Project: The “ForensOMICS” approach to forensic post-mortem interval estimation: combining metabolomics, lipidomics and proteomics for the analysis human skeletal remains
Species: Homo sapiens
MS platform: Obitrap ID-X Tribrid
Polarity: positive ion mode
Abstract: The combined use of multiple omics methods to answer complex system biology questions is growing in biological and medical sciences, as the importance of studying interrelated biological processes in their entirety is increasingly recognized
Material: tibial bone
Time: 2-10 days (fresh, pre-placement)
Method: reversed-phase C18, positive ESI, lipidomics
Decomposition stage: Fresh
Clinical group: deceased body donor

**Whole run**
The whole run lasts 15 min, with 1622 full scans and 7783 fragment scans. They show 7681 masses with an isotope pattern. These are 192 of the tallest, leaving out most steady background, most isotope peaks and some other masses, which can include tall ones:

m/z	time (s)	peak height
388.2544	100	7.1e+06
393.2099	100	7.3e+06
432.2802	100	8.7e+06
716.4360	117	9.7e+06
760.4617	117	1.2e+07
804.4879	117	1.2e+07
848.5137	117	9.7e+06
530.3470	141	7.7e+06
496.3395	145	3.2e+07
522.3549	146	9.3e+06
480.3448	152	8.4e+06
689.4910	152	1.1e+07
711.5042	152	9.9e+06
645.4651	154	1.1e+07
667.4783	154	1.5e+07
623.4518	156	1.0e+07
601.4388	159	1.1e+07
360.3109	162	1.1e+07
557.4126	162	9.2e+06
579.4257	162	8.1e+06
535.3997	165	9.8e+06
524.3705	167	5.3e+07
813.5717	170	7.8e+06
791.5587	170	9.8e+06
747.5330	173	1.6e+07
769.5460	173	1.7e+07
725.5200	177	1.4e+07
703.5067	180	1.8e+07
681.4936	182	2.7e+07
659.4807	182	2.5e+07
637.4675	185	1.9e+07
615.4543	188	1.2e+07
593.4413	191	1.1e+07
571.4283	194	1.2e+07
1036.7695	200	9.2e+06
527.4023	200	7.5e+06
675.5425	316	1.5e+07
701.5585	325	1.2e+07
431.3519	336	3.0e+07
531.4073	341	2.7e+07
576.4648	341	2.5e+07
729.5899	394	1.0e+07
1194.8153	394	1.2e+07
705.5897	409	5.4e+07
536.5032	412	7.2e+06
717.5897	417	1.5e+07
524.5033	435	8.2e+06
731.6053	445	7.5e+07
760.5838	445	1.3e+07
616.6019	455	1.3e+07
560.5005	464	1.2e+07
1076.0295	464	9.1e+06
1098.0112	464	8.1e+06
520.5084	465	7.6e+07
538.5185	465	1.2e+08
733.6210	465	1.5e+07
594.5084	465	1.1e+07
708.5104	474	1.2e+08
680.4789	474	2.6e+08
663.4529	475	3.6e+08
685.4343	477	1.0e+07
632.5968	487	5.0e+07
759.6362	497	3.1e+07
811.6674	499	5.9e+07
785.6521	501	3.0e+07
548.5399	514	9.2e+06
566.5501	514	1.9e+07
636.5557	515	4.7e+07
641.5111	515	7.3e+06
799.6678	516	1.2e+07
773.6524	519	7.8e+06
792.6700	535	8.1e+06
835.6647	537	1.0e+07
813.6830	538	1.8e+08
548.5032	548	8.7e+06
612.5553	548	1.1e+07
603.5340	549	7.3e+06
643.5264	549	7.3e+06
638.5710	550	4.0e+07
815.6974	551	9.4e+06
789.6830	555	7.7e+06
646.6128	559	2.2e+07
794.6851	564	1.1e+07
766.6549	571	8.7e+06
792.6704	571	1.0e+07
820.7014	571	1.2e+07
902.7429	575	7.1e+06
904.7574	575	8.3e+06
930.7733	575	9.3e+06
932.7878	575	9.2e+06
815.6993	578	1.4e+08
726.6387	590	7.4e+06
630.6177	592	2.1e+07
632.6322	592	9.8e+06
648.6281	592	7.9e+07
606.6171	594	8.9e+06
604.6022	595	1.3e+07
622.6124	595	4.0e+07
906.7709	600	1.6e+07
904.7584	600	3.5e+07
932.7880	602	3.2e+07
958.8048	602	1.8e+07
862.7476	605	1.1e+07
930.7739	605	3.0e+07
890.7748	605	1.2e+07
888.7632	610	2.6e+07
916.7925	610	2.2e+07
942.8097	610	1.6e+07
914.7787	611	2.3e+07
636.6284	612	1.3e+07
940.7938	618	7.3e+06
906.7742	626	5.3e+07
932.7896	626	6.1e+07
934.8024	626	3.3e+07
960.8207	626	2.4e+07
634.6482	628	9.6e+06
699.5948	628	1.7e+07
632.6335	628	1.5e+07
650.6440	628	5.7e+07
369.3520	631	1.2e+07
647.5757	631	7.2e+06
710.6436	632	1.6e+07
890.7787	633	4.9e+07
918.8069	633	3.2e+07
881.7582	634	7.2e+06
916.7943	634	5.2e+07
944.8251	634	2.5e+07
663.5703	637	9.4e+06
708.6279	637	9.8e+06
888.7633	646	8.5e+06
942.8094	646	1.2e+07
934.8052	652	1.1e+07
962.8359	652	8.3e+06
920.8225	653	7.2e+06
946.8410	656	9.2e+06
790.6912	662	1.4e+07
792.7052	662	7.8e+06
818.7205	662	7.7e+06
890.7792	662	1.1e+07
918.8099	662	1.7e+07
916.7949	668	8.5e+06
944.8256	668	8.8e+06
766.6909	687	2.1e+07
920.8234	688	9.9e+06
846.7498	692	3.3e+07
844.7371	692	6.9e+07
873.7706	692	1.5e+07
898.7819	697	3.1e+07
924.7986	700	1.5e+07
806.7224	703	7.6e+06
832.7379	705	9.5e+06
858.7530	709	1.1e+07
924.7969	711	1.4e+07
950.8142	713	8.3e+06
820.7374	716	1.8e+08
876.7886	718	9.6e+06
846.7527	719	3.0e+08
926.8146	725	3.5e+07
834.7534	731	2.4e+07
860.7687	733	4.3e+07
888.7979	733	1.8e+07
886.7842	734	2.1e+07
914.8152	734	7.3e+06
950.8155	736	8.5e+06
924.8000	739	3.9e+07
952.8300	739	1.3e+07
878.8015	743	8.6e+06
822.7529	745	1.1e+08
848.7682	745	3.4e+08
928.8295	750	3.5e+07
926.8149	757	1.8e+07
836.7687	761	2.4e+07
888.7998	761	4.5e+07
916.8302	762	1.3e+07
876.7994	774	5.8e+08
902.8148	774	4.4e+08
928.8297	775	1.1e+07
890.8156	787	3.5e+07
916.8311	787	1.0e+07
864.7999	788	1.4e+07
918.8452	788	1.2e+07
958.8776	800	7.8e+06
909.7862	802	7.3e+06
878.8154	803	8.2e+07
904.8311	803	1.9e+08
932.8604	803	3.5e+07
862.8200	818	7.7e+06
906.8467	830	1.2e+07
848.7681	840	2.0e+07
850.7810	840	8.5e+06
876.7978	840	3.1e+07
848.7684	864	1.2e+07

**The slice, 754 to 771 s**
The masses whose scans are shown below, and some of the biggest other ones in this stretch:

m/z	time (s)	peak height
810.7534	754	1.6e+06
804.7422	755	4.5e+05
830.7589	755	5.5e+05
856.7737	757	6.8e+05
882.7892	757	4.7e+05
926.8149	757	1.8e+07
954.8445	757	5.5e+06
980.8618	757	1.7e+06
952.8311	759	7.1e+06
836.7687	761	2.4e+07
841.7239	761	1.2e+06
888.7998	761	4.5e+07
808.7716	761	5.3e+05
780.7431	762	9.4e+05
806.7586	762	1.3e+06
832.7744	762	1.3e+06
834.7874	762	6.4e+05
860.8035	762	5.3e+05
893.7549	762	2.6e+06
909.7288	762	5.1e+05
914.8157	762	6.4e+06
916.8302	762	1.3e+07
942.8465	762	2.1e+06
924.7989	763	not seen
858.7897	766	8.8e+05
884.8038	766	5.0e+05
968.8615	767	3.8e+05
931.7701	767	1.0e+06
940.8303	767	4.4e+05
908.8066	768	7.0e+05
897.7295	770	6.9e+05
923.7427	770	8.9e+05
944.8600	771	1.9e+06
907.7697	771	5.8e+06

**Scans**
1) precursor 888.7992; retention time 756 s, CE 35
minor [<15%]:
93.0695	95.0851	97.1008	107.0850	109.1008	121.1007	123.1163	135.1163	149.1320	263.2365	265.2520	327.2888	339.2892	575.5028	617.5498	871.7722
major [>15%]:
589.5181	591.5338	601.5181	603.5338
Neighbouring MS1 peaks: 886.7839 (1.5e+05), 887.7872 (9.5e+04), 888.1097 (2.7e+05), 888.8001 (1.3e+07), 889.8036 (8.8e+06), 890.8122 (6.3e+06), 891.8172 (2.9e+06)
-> triacylglycerol; TG 53:3; C56H102O6; [M+NH4]+.
Peak formulas, by exact mass:
603.5338 C39H71O4+
601.5181 C39H69O4+
591.5338 C38H71O4+
589.5181 C38H69O4+
575.5028 C37H67O4+
265.2520 C18H33O+
135.1163 C10H15+
121.1007 C9H13+
109.1008 C8H13+
97.1008 C7H13+
95.0851 C7H11+

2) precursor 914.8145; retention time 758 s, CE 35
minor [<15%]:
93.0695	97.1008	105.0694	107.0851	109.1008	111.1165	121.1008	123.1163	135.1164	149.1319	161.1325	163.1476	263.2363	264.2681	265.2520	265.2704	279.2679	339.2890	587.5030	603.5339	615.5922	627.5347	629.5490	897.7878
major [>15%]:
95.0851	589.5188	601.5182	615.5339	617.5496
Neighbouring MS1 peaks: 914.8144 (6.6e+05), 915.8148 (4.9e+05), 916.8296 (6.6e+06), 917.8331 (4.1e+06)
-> triacylglycerol; TG 55:4; C58H104O6; [M+NH4]+. Only the total of carbons and double bonds is known.
Peak formulas, by exact mass:
897.7878 C58H105O6+ (NH3 lost)
629.5490 C41H73O4+
627.5347 C41H71O4+
617.5496 C40H73O4+
615.5339 C40H71O4+
603.5339 C39H71O4+
601.5182 C39H69O4+
589.5188 C38H69O4+
339.2890 C21H39O3+
263.2363 C18H31O+
135.1164 C10H15+
123.1163 C9H15+
121.1008 C9H13+
109.1008 C8H13+
107.0851 C8H11+
97.1008 C7H13+
95.0851 C7H11+
93.0695 C7H9+

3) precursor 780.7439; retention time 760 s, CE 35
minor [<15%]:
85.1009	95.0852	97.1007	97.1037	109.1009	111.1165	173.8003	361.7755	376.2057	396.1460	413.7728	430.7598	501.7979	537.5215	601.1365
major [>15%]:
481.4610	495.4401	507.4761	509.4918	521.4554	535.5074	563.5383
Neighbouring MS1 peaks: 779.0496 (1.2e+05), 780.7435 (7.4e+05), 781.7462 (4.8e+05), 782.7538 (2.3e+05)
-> C49H98NO5+; most likely C49H94O5 as [M+NH4]+. No structure assigned. Class: Glycerolipids.
Peak formulas, by exact mass:
563.5383 C37H71O3+
537.5215 C35H69O3+
535.5074 C35H67O3+
509.4918 C33H65O3+
507.4761 C33H63O3+
495.4401 C31H59O4+
481.4610 C31H61O3+
111.1165 C8H15+
109.1009 C8H13+
97.1007 C7H13+
95.0852 C7H11+
85.1009 C6H13+

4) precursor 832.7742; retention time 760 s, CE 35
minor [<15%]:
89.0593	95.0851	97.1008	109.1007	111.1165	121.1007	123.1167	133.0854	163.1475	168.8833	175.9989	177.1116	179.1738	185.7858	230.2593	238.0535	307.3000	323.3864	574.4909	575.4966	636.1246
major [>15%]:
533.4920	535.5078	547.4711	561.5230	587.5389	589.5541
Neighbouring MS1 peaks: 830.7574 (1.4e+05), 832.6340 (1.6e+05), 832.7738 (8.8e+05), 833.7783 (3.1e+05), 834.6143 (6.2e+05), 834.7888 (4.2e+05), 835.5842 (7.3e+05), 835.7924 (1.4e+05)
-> Ion formula probably C53H102NO5+.
Peak formulas, by exact mass:
589.5541 C39H73O3+
587.5389 C39H71O3+
561.5230 C37H69O3+
547.4711 C35H63O4+
535.5078 C35H67O3+
533.4920 C35H65O3+
121.1007 C9H13+
111.1165 C8H15+
109.1007 C8H13+
97.1008 C7H13+
95.0851 C7H11+

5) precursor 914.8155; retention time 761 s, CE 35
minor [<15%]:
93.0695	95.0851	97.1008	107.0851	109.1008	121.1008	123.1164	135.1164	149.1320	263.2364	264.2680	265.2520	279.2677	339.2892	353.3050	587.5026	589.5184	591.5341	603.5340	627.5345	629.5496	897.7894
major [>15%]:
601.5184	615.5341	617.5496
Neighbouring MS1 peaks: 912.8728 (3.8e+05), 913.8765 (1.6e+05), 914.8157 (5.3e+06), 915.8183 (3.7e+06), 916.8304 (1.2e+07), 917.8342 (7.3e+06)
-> [M+NH4]+ of TG 55:4, C58H104O6 (rule-based lipid annotation).
Peak formulas, by exact mass:
897.7894 C58H105O6+ (NH3 lost)
629.5496 C41H73O4+
617.5496 C40H73O4+
615.5341 C40H71O4+
603.5340 C39H71O4+
601.5184 C39H69O4+
589.5184 C38H69O4+
587.5026 C38H67O4+
339.2892 C21H39O3+
265.2520 C18H33O+
263.2364 C18H31O+
135.1164 C10H15+
121.1008 C9H13+
109.1008 C8H13+
97.1008 C7H13+
95.0851 C7H11+
93.0695 C7H9+

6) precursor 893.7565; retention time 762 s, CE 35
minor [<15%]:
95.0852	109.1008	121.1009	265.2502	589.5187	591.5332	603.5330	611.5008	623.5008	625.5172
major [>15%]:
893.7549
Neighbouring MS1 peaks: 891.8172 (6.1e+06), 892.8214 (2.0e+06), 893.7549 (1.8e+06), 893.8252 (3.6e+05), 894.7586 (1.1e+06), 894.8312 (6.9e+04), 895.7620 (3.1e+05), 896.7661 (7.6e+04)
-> Appears at about the same time as scan 1, and the two masses fit one molecule, C56H102O6, as [M+NH4]+ there and [M+Na]+ here. That would make the ion C56H102NaO6+.
Peak formulas, by exact mass:
893.7549 C56H102NaO6+ (precursor)
623.5008 C39H68NaO4+
603.5330 C39H71O4+
591.5332 C38H71O4+
589.5187 C38H69O4+
265.2502 C16H34NaO+
121.1009 C9H13+
109.1008 C8H13+
95.0852 C7H11+

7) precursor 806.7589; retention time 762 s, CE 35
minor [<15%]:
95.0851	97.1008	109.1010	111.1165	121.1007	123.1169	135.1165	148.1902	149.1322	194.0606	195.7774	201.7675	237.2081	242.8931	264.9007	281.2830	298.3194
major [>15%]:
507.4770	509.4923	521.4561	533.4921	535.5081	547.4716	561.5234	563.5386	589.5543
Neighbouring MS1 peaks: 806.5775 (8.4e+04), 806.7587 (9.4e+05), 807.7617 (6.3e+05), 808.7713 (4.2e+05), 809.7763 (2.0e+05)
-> Ion formula probably C51H100NO5+.
Peak formulas, by exact mass:
589.5543 C39H73O3+
563.5386 C37H71O3+
561.5234 C37H69O3+
535.5081 C35H67O3+
533.4921 C35H65O3+
521.4561 C33H61O4+
509.4923 C33H65O3+
507.4770 C33H63O3+
111.1165 C8H15+
109.1010 C8H13+
97.1008 C7H13+
95.0851 C7H11+

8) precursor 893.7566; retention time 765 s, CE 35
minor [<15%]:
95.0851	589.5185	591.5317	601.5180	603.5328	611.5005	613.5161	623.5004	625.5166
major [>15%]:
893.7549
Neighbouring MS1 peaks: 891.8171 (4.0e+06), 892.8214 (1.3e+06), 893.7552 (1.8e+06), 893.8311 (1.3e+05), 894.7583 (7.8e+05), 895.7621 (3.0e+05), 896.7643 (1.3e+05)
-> Comes out with scan 1, and together they fit one molecule, C56H102O6, as [M+NH4]+ there and [M+Na]+ here. That would make the ion C56H102NaO6+.
Peak formulas, by exact mass:
893.7549 C56H102NaO6+ (precursor)
623.5004 C39H68NaO4+
601.5180 C39H69O4+
589.5185 C38H69O4+
95.0851 C7H11+

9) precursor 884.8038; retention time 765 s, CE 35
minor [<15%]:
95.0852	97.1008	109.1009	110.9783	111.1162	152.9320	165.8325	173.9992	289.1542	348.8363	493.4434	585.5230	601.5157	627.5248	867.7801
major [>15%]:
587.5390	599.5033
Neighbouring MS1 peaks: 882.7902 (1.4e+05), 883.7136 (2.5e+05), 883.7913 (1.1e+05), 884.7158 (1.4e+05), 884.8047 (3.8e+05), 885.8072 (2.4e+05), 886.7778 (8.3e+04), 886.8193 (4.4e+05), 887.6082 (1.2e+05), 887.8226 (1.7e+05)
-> C57H106NO5+; most likely C57H102O5 as [M+NH4]+. No structure assigned.
Peak formulas, by exact mass:
867.7801 C57H103O5+ (NH3 lost)
599.5033 C39H67O4+
587.5390 C39H71O3+
585.5230 C39H69O3+
97.1008 C7H13+
95.0852 C7H11+

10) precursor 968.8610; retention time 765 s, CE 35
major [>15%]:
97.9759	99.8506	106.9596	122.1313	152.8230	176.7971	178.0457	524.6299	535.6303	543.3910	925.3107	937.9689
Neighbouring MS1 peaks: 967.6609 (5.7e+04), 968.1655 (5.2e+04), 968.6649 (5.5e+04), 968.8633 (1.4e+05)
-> Ion formula probably C62H114NO6+. A better scan would help confirm this. Much of the strong signal is not assigned to this ion.

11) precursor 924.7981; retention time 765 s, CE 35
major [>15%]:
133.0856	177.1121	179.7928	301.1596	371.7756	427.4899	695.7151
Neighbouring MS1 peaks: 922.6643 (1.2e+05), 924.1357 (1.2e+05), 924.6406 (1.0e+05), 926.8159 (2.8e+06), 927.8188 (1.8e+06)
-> Ion formula probably C59H106NO6+.

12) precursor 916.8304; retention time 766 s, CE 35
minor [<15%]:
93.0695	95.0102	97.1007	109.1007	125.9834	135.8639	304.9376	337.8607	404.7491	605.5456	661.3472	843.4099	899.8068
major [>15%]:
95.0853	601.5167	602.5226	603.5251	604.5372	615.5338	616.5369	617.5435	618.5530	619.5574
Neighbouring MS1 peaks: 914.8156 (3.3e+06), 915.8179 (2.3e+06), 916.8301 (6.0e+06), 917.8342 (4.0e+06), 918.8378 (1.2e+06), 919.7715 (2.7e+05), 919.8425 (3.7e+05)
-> Ion formula C58H110NO6+; adduct and structure open.

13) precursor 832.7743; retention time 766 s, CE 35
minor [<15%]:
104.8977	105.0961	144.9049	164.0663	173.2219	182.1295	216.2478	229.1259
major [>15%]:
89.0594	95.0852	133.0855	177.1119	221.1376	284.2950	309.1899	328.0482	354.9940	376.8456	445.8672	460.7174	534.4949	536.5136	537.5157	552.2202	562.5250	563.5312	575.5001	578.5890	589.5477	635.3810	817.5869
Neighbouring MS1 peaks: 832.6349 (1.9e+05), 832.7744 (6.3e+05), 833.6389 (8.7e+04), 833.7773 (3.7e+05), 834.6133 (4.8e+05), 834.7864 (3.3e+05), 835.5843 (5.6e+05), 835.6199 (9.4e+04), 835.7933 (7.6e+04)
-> Ion formula probably C53H102NO5+.

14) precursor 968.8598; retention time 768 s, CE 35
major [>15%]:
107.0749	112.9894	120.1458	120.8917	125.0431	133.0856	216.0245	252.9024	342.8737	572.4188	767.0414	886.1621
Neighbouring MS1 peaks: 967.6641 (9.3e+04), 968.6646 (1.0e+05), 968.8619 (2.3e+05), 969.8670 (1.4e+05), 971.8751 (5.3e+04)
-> Ion formula probably C62H114NO6+. A better scan would help confirm this. Much of the strong signal is not assigned to this ion.

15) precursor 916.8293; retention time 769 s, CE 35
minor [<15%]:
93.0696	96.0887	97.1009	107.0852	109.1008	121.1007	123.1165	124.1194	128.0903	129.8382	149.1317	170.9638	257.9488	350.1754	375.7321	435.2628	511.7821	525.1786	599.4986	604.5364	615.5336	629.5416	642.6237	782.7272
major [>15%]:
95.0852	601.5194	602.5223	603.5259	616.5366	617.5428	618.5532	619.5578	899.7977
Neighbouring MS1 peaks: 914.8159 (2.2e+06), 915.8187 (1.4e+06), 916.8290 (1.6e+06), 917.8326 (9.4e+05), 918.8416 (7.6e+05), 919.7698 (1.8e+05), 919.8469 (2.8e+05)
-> Ion formula C58H110NO6+; adduct and structure open.

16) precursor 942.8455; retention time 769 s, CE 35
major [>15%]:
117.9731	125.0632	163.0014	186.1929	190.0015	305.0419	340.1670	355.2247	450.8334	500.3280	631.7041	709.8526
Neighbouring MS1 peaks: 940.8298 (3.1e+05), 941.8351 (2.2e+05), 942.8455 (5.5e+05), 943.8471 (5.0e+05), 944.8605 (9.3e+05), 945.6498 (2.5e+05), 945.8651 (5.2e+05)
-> Ion formula probably C60H112NO6+.

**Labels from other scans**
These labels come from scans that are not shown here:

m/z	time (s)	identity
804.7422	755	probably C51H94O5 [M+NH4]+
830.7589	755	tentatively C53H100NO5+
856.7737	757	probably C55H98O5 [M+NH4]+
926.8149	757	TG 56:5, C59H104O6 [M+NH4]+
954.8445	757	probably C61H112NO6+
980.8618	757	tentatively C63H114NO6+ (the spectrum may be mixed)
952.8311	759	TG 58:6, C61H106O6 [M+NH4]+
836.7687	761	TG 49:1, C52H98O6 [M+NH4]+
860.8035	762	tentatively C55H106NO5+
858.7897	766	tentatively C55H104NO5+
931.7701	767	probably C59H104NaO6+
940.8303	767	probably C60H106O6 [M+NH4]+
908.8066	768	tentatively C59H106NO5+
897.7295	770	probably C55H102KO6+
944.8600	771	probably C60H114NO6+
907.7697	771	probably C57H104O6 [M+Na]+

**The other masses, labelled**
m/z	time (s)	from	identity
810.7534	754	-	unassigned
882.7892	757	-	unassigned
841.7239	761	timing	probably [M+Na]+ of the molecule that gives 836.7687 (TG 49:1)
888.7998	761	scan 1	TG 53:3, C56H102O6 [M+NH4]+
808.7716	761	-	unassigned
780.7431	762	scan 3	probably C49H94O5 [M+NH4]+
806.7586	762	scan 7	tentatively C51H100NO5+
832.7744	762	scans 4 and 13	tentatively C53H102NO5+
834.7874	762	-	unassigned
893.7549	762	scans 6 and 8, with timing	probably [M+Na]+ of the molecule that gives 888.7998 (TG 53:3)
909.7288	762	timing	probably [M+K]+ of the molecule that gives 888.7998 (TG 53:3)
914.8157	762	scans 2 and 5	TG 55:4, C58H104O6 [M+NH4]+
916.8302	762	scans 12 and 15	probably C58H110NO6+
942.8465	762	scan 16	tentatively C60H112NO6+
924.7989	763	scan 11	tentatively C59H106NO6+ (not in the survey scan, so doubtful)
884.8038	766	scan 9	probably C57H102O5 [M+NH4]+
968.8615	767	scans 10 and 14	tentatively C62H114NO6+ (the spectrum may be mixed)
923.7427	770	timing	probably [M+K]+ of the molecule that gives 907.7697 (C57H104O6)

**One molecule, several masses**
- At 761 s, 3 masses probably come from one molecule, TG 53:3 (C56H102O6): 888.7998 [M+NH4]+, 893.7549 [M+Na]+ and 909.7288 [M+K]+.
- At 761 s, 2 masses probably come from one molecule, TG 49:1 (C52H98O6): 836.7687 [M+NH4]+ and 841.7239 [M+Na]+.
- At 771 s, 2 masses probably come from one molecule, C57H104O6: 907.7697 [M+Na]+ and 923.7427 [M+K]+.